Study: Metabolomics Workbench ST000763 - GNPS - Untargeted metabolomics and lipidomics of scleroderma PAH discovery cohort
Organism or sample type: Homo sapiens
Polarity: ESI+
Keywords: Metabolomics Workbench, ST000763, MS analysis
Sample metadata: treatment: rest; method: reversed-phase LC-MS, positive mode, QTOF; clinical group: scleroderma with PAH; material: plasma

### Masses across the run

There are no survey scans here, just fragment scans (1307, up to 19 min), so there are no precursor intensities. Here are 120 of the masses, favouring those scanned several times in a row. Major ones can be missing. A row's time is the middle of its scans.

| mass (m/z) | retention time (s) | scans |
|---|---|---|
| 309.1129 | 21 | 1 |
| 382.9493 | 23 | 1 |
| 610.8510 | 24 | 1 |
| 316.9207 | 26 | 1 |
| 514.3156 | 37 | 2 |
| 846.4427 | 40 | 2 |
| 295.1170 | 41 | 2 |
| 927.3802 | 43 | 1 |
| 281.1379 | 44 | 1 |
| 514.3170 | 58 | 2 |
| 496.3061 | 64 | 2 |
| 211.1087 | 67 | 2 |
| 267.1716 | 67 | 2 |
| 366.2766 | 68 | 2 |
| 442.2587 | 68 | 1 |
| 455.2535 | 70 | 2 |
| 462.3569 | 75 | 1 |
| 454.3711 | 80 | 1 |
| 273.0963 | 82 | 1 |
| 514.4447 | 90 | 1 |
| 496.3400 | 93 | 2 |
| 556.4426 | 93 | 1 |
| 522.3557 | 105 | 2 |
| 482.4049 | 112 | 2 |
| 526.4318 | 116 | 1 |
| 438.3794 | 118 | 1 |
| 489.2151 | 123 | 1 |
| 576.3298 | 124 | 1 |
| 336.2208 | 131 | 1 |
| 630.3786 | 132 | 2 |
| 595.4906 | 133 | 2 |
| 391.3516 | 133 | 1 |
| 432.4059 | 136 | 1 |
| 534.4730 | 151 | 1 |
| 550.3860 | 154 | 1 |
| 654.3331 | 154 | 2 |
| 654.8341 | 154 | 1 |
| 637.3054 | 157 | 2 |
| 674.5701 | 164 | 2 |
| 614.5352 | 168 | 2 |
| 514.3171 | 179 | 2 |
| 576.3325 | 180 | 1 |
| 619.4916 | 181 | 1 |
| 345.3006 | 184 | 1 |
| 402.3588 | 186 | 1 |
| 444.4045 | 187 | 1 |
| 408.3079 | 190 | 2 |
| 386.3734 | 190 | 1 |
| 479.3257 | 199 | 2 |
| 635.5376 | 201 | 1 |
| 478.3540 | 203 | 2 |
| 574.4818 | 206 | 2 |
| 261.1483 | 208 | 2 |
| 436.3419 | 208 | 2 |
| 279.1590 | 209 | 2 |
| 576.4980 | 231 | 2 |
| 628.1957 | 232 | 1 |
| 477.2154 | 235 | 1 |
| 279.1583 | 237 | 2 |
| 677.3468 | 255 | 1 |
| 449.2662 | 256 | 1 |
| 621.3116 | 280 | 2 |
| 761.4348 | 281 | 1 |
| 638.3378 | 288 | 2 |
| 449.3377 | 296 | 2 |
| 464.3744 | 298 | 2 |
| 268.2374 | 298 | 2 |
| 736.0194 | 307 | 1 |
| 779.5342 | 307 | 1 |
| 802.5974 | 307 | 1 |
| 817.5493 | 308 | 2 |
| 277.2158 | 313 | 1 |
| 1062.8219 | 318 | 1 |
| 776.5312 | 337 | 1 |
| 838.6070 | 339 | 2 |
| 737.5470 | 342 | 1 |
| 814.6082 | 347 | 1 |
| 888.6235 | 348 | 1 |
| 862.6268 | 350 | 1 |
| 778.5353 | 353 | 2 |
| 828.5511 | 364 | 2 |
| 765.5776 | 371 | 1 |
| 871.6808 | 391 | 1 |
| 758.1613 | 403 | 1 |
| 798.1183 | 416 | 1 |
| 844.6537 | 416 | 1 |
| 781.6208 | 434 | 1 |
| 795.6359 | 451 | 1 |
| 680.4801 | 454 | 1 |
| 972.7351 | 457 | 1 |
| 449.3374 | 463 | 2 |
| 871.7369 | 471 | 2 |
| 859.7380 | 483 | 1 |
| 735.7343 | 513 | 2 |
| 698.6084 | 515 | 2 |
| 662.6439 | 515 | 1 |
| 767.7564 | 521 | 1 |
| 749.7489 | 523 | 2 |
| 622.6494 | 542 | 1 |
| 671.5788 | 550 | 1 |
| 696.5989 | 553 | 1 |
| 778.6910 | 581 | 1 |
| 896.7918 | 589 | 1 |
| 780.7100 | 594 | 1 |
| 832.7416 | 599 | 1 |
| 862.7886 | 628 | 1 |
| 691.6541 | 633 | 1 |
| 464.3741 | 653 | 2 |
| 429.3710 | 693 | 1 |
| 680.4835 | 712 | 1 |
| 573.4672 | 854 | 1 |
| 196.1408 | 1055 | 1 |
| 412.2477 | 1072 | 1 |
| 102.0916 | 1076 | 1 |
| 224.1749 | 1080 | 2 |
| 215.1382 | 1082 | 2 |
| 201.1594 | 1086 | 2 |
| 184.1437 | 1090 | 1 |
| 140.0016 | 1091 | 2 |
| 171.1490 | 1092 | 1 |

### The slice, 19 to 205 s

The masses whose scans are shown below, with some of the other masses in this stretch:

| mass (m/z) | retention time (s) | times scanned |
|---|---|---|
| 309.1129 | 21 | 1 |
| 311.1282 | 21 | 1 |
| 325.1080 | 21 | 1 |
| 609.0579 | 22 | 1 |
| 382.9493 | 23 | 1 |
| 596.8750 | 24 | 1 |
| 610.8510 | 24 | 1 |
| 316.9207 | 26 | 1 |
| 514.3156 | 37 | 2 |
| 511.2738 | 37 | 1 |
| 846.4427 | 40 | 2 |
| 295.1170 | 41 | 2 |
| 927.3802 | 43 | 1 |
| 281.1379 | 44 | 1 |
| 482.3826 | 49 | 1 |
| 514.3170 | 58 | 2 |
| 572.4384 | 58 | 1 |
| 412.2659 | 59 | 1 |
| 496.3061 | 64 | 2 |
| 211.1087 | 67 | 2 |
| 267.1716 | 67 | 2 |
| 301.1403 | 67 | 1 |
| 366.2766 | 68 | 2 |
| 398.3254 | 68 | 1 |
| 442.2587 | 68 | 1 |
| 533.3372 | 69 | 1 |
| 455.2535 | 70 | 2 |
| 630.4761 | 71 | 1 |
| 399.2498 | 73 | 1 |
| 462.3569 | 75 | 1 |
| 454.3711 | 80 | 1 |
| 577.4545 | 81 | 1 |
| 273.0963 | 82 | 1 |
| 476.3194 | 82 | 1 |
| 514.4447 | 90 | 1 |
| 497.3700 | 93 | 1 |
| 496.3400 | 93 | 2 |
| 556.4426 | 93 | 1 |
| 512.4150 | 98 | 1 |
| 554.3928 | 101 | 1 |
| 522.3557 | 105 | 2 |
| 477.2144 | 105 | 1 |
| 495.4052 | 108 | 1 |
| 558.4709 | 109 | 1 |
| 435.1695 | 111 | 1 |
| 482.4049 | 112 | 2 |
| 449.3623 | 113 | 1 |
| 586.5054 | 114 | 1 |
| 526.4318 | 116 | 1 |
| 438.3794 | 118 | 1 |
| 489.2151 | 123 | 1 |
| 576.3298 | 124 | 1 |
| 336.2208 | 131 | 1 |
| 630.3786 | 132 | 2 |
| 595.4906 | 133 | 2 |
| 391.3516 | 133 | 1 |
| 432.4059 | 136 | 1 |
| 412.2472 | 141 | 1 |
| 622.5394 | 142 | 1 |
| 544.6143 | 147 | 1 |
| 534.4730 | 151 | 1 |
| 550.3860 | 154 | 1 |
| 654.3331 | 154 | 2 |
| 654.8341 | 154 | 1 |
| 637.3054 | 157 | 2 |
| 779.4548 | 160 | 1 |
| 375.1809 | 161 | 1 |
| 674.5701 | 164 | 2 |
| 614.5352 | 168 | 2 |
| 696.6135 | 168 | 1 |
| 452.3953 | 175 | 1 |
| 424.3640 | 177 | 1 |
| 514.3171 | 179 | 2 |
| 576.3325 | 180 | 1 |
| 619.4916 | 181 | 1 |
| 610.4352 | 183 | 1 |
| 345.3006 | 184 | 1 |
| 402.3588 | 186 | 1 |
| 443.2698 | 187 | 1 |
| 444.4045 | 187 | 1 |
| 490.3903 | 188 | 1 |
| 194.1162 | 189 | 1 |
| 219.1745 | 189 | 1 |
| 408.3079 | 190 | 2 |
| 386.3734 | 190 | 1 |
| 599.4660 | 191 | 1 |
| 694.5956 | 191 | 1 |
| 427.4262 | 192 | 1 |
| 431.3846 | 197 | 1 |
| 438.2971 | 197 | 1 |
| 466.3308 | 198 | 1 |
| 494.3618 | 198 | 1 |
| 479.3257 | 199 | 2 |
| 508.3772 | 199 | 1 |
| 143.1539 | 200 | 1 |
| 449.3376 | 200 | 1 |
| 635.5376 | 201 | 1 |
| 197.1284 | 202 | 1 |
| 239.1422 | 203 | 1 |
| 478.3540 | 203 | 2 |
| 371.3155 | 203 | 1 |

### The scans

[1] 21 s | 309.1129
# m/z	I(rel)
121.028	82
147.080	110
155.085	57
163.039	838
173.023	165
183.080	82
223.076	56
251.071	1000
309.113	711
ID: Likely formula C19H16O4 ([M+H]+, ion C19H17O4+).
Peaks: m/z 121.028 C7H5O2+ | m/z 147.080 C10H11O+ | m/z 155.085 C12H11+ | m/z 163.039 C9H7O3+ | m/z 183.080 C13H11O+ | m/z 223.076 C15H11O2+ loss of C4H6O2 | m/z 251.071 C16H11O3+ loss of C3H6O | m/z 309.113 C19H17O4+ precursor

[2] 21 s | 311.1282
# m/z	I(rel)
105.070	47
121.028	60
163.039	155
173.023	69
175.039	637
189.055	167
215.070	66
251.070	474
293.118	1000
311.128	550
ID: Composition C19H19O4+; not identified further. Class: Coumarins and derivatives.
Peaks: m/z 105.070 C8H9+ | m/z 121.028 C7H5O2+ | m/z 163.039 C9H7O3+ | m/z 175.039 C10H7O3+ | m/z 189.055 C11H9O3+ | m/z 215.070 C13H11O3+ loss of C6H8O | m/z 251.070 C16H11O3+ loss of C3H8O | m/z 293.118 C19H17O3+ loss of H2O | m/z 311.128 C19H19O4+ precursor

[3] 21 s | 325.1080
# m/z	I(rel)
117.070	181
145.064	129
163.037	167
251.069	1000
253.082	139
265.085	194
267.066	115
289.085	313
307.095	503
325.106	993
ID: Likely formula C19H16O5 ([M+H]+, ion C19H17O5+).
Peaks: m/z 117.070 C9H9+ | m/z 145.064 C10H9O+ | m/z 251.069 C16H11O3+ loss of C3H6O2 | m/z 265.085 C17H13O3+ loss of C2H4O2 | m/z 267.066 C16H11O4+ loss of C3H6O | m/z 289.085 C19H13O3+ loss of 2 H2O | m/z 307.095 C19H15O4+ loss of H2O | m/z 325.106 C19H17O5+ precursor
Candidates for C19H16O5 [M+H]+, with the chance of each: R-10-Hydroxywarfarin, CC(=O)C(O)C(c1ccccc1)c1c(O)c2ccccc2oc1=O (0.41) | O=c1oc2ccccc2c2c1C(c1ccccc1)CC(O)(CO)O2 (0.08) | other (0.51)

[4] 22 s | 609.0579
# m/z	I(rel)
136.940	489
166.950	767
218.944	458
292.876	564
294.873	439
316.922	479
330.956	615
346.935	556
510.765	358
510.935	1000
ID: Likely inorganic or metal-containing ion.

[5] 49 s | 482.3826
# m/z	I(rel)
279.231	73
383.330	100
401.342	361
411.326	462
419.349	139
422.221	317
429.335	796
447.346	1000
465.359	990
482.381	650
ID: Formula C28H48O5 ([M+NH4]+), rings plus double bonds: 5. No structure assigned.
Peaks: m/z 279.231 C18H31O2+ | m/z 383.330 C27H43O+ | m/z 401.342 C27H45O2+ | m/z 411.326 C28H43O2+ | m/z 419.349 C27H47O3+ loss of CH5NO2 | m/z 429.335 C28H45O3+ loss of 2 H2O + NH3 | m/z 447.346 C28H47O4+ loss of H2O + NH3 | m/z 465.359 C28H49O5+ loss of NH3 | m/z 482.381 C28H52NO5+ precursor

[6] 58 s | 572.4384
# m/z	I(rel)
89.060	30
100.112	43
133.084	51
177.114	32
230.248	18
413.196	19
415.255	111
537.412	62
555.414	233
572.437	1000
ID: Likely formula C28H58O10 ([M+NH4]+, ion C28H62NO10+).
Peaks: m/z 89.060 C4H9O2+ | m/z 230.248 C14H32NO+ | m/z 415.255 C18H39O10+ | m/z 555.414 C28H59O10+ loss of NH3 | m/z 572.437 C28H62NO10+ precursor
Candidates for C28H58O10 [M+NH4]+, with the chance of each: CCCCCCCCCCOCCOCCOCCOCCOCCOCCOCCOCCOCCO (0.52) | CC(C)CCCCCCCOCCOCCOCCOCCOCCOCCOCCOCCOCCO (0.06) | other (0.42)

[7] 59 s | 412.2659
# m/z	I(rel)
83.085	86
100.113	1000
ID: Small ions: 100.113 C6H14N+, 83.085 C6H11+. Formula: undetermined. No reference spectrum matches.

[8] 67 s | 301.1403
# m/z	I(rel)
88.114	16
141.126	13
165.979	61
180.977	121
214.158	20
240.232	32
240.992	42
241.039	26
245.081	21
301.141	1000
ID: Tentative composition C16H22NaO4+.

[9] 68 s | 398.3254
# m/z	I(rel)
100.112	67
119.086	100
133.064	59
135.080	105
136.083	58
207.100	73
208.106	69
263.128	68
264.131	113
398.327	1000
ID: acylcarnitine; CAR 16:1; C23H43NO4; [M+H]+.
Peaks: m/z 100.112 C6H14N+ | m/z 119.086 C9H11+ | m/z 133.064 C9H9O+ | m/z 135.080 C9H11O+ | m/z 207.100 C12H15O3+ | m/z 398.327 C23H44NO4+ precursor

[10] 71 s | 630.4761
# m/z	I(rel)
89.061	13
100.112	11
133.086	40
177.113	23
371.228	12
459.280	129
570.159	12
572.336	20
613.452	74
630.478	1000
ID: Likely formula C31H64O11 ([M+NH4]+, ion C31H68NO11+).
Peaks: m/z 133.086 C6H13O3+ | m/z 177.113 C8H17O4+ | m/z 371.228 C16H35O9+ | m/z 459.280 C20H43O11+ | m/z 613.452 C31H65O11+ loss of NH3 | m/z 630.478 C31H68NO11+ precursor
Candidates for C31H64O11 [M+NH4]+, with the chance of each: CCCCCCCCCCCOCCOCCOCCOCCOCCOCCOCCOCCOCCOCCO (0.22) | CCCCCC(CCCCC)OCCOCCOCCOCCOCCOCCOCCOCCOCCOCCO (0.10) | CCCCCCCCCC(C)OCCOCCOCCOCCOCCOCCOCCOCCOCCOCCO (in silico) (0.06) | other (0.62)

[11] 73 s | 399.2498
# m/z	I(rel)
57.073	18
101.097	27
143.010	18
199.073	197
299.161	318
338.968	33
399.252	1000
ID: Neutral formula C18H39O7P ([M+H]+); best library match Tri(butoxyethyl)phosphate, SMILES C(CC)COCCOP(=O)(OCCOCCCC)OCCOCCCC. The isomer CCCCOC(C)OP(=O)(OC(C)OCCCC)OC(C)OCCCC fits about as well.
Peaks: m/z 101.097 C6H13O+ | m/z 143.010 C2H8O5P+ | m/z 199.073 C6H16O5P+ | m/z 299.161 C12H28O6P+ | m/z 399.252 C18H40O7P+ precursor

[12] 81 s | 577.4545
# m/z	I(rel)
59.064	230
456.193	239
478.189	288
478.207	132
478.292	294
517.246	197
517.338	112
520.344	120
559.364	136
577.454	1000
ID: Formula: undetermined. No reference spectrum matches.

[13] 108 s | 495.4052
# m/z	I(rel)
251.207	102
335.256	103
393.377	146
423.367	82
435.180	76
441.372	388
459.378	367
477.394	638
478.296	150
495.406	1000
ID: Composition C30H55O5+; not identified further.
Peaks: m/z 335.256 C21H35O3+ | m/z 441.372 C30H49O2+ loss of 3 H2O | m/z 477.394 C30H53O4+ loss of H2O | m/z 495.406 C30H55O5+ precursor

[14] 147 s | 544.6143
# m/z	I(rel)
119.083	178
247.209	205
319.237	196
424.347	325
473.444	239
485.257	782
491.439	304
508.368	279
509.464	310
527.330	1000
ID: Formula: undetermined. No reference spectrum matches.

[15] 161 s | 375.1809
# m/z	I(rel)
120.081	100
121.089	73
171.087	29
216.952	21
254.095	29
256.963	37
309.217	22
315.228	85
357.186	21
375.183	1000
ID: Tentative composition C22H23N4O2+.

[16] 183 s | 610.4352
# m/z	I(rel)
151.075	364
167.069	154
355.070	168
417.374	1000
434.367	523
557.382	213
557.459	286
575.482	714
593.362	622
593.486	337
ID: Composition C34H60NO8+; not identified further. A better scan would help confirm this.

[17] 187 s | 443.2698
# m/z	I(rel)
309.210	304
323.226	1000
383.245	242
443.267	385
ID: Candidate ion formulas, none certain: C21H39N4O4S+, score 0.12. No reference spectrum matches.

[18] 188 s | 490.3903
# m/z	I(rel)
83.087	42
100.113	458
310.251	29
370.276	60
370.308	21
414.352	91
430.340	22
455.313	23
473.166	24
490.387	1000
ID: Likely formula C30H51NO4 ([M+H]+, ion C30H52NO4+). A better scan would help confirm this.
Peaks: m/z 83.087 C6H11+ | m/z 100.113 C6H14N+ | m/z 490.387 C30H52NO4+ precursor

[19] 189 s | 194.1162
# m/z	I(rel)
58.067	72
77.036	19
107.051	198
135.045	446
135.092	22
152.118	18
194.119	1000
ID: Tentative composition C11H16NO2+. A better scan would help confirm this.
Peaks: m/z 135.045 C8H7O2+ loss of C3H9N | m/z 194.119 C11H16NO2+ precursor

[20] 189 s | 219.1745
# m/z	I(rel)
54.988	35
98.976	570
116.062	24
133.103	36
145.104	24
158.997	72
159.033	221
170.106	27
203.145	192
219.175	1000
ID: Composition C15H23O+; not identified further. A better scan would help confirm this.

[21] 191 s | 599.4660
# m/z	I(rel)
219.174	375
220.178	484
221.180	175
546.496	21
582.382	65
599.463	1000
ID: Tentative composition C36H64NaO5+. Another ion of the same compound would help confirm this.

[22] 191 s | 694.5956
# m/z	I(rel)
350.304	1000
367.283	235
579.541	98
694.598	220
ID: Candidate ion formulas, none certain: C42H80NO6+, score 0.25. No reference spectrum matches.

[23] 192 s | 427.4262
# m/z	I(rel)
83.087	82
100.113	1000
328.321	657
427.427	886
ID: Candidate ion formulas, none certain: C26H55N2O2+, score 0.80. If right, neutral C26H54N2O2, [M+H]+. Assuming C26H55N2O2+: fragment formulas: 328.321 C20H42NO2+, 100.113 C6H14N+, 83.087 C6H11+. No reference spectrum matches.

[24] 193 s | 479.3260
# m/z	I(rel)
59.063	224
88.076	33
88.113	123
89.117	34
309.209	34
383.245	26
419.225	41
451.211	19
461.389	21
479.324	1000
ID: Small ions: 88.113 C5H14N+, 88.076 C4H10NO+. Formula: undetermined. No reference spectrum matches.

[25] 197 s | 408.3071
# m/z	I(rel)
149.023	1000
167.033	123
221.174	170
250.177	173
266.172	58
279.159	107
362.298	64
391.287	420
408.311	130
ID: Likely formula C24H38O4 ([M+NH4]+, ion C24H42NO4+).
Peaks: m/z 149.023 C8H5O3+ | m/z 167.033 C8H7O4+ | m/z 221.174 C11H25O4+ | m/z 279.159 C16H23O4+ | m/z 391.287 C24H39O4+ loss of NH3 | m/z 408.311 C24H42NO4+ precursor

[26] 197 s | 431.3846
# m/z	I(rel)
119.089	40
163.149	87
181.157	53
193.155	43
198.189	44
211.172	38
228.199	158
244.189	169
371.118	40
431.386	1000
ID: Small ions: 163.149 C12H19+. Formula: undetermined. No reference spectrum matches.

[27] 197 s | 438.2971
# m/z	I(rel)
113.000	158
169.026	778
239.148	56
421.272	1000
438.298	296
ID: Neutral losses: NH3 to 421.272. Candidate ion formulas, none certain: C21H45NO6P+, score 0.80. Assuming C21H45NO6P+: assigned product ions: 421.272 C21H42O6P+, 169.026 C4H10O5P+, 113.000 CH6O4P+. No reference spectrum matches.

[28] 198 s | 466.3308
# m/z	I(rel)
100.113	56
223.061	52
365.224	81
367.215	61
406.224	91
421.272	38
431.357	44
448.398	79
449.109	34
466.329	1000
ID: Neutral losses: C2H7N to 421.272. Small ions: 100.113 C6H14N+. Formula: undetermined. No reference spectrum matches.

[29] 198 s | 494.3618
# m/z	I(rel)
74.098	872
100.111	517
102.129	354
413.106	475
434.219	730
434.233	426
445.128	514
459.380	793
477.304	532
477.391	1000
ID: Tentative composition C25H53NO6P+. The call may need more than this one scan.

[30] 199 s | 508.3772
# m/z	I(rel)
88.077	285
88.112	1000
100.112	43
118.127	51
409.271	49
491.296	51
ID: Small ions: 88.112 C5H14N+, 88.077 C4H10NO+. Formula: undetermined. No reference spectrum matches.

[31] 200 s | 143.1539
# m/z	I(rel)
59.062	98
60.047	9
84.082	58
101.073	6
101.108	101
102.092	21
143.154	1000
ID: Likely formula C8H18N2 ([M+H]+, ion C8H19N2+).
Peaks: m/z 84.082 C5H10N+ loss of C3H9N | m/z 101.108 C5H13N2+ loss of C3H6 | m/z 143.154 C8H19N2+ precursor
Candidates for C8H18N2 [M+H]+, with the chance of each: N,N'-di(propan-2-yl)ethene-1,2-diamine, CC(C)NC=CNC(C)C (0.06) | N,N'-di(propan-2-yl)ethanimidamide, CC(=NC(C)C)NC(C)C (0.06) | other (0.88)

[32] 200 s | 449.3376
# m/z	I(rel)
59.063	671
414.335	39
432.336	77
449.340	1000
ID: Composition C26H45N2O4+; not identified further. Another ion of the same compound would help confirm this.

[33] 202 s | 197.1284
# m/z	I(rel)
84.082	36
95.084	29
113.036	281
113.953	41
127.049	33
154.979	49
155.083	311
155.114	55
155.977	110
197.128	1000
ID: Tentative composition C10H17N2O2+. A better scan would help confirm this.

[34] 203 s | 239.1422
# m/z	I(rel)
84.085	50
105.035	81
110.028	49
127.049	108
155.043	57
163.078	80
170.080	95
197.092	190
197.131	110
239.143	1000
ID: Neutral losses: C2H2O to 197.131. Formula: undetermined. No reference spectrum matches.

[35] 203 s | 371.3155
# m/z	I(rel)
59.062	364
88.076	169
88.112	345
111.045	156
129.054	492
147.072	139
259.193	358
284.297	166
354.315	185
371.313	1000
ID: Likely formula C22H42O4 ([M+H]+, ion C22H43O4+).

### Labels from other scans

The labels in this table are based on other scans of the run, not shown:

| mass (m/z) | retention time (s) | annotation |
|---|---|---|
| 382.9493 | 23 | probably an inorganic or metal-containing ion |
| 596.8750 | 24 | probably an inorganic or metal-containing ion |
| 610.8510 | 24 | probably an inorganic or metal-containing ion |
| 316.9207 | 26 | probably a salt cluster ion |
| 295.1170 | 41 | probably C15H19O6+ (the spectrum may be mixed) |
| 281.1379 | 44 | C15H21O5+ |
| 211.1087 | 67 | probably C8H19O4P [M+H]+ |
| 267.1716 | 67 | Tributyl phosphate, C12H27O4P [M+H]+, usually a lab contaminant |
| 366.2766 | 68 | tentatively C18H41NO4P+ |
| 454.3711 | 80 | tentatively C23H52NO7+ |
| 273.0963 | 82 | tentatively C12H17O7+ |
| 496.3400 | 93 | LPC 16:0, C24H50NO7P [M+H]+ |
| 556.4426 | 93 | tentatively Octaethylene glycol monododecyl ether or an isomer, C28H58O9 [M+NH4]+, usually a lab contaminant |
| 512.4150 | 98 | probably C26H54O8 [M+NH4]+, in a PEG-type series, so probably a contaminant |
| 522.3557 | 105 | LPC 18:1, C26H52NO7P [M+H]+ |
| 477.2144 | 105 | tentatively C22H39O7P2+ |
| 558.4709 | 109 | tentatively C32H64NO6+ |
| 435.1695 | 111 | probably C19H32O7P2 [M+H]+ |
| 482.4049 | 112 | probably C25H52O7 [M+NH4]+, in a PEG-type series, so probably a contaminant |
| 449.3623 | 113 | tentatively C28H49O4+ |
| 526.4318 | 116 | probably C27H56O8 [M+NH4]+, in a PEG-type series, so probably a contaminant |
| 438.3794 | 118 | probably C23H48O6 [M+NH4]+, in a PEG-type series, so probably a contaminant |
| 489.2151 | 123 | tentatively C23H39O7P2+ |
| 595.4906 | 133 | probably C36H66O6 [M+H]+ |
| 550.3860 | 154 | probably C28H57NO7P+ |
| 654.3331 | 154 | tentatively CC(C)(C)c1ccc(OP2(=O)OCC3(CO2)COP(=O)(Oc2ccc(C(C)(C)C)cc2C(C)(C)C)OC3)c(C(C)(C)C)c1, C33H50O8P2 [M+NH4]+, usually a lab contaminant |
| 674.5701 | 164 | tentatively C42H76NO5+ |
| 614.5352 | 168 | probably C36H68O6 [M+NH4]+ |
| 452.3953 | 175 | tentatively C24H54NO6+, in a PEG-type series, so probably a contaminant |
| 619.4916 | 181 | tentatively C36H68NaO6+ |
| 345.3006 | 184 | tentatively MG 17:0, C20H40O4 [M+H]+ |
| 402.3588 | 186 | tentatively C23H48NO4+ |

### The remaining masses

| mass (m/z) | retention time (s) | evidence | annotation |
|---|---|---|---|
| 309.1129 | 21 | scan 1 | probably C19H16O4 [M+H]+ |
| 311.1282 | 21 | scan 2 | C19H19O4+ |
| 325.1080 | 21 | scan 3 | probably C19H16O5 [M+H]+ |
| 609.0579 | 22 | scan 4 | probably an inorganic or metal-containing ion |
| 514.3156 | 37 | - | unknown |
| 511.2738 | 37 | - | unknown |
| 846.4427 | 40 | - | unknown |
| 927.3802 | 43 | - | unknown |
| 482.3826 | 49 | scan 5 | probably C28H48O5 [M+NH4]+ |
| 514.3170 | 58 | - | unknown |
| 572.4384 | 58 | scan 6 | probably C28H58O10 [M+NH4]+ |
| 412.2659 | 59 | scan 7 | unknown |
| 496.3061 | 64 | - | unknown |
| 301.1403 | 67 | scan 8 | tentatively C16H22NaO4+ |
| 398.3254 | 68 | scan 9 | CAR 16:1, C23H43NO4 [M+H]+ |
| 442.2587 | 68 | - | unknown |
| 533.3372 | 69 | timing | probably [2M+H]+ of the molecule that gives 267.1716 (Tributyl phosphate), usually a lab contaminant |
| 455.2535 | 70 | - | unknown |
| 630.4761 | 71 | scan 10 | probably C31H64O11 [M+NH4]+ |
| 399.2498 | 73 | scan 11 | putatively Tri(butoxyethyl)phosphate or an isomer, C18H39O7P [M+H]+, usually a lab contaminant |
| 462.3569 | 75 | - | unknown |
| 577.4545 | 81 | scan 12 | unknown |
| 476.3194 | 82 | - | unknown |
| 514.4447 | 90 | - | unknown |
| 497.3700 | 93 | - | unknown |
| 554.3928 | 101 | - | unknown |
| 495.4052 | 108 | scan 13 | C30H55O5+ |
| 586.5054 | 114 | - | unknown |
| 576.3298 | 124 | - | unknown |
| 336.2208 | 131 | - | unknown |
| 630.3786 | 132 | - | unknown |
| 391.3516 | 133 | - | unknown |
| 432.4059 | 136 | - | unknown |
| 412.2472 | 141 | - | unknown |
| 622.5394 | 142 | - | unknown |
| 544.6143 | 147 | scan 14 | unknown |
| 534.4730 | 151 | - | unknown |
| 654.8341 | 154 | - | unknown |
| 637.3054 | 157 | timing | probably [M+H]+ of the molecule that gives 654.3331 (C33H50O8P2), usually a lab contaminant |
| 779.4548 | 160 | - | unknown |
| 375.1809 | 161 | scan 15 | tentatively C22H23N4O2+ |
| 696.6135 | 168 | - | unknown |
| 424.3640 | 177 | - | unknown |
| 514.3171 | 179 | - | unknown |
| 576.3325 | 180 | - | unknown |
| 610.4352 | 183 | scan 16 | probably C34H60NO8+ |
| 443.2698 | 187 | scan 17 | unknown |
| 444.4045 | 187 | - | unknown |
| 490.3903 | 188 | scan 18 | probably C30H51NO4 [M+H]+ |
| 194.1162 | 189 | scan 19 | tentatively C11H16NO2+ |
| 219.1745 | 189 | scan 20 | probably C15H23O+ |
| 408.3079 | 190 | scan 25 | probably C24H38O4 [M+NH4]+ |
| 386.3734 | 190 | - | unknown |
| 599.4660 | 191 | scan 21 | tentatively C36H64NaO5+ |
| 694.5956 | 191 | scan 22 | unknown |
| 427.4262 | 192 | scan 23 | unknown |
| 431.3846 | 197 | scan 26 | unknown |
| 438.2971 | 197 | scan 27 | unknown |
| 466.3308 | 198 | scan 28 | unknown |
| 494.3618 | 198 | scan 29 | tentatively C25H53NO6P+ |
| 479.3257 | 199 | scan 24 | unknown |
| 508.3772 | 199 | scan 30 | unknown |
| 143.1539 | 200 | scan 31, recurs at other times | probably C8H18N2 [M+H]+ (perhaps background, or a peak's tail) |
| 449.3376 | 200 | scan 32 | probably C26H45N2O4+ |
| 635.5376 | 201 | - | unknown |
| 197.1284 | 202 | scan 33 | tentatively C10H17N2O2+ |
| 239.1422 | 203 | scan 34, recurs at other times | unknown (perhaps background, or a peak's tail) |
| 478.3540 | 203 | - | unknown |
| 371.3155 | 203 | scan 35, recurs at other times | probably C22H42O4 [M+H]+ (perhaps background, or a peak's tail) |

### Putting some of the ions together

- At 67 s, 2 masses probably come from one molecule, Tributyl phosphate (C12H27O4P), usually a lab contaminant: 267.1716 [M+H]+ and 533.3372 [2M+H]+.
- At 154 s, 2 masses probably come from one molecule, tentatively CC(C)(C)c1ccc(OP2(=O)OCC3(CO2)COP(=O)(Oc2ccc(C(C)(C)C)cc2C(C)(C)C)OC3)c(C(C)(C)C)c1 (C33H50O8P2), usually a lab contaminant: 654.3331 [M+NH4]+ and 637.3054 [M+H]+.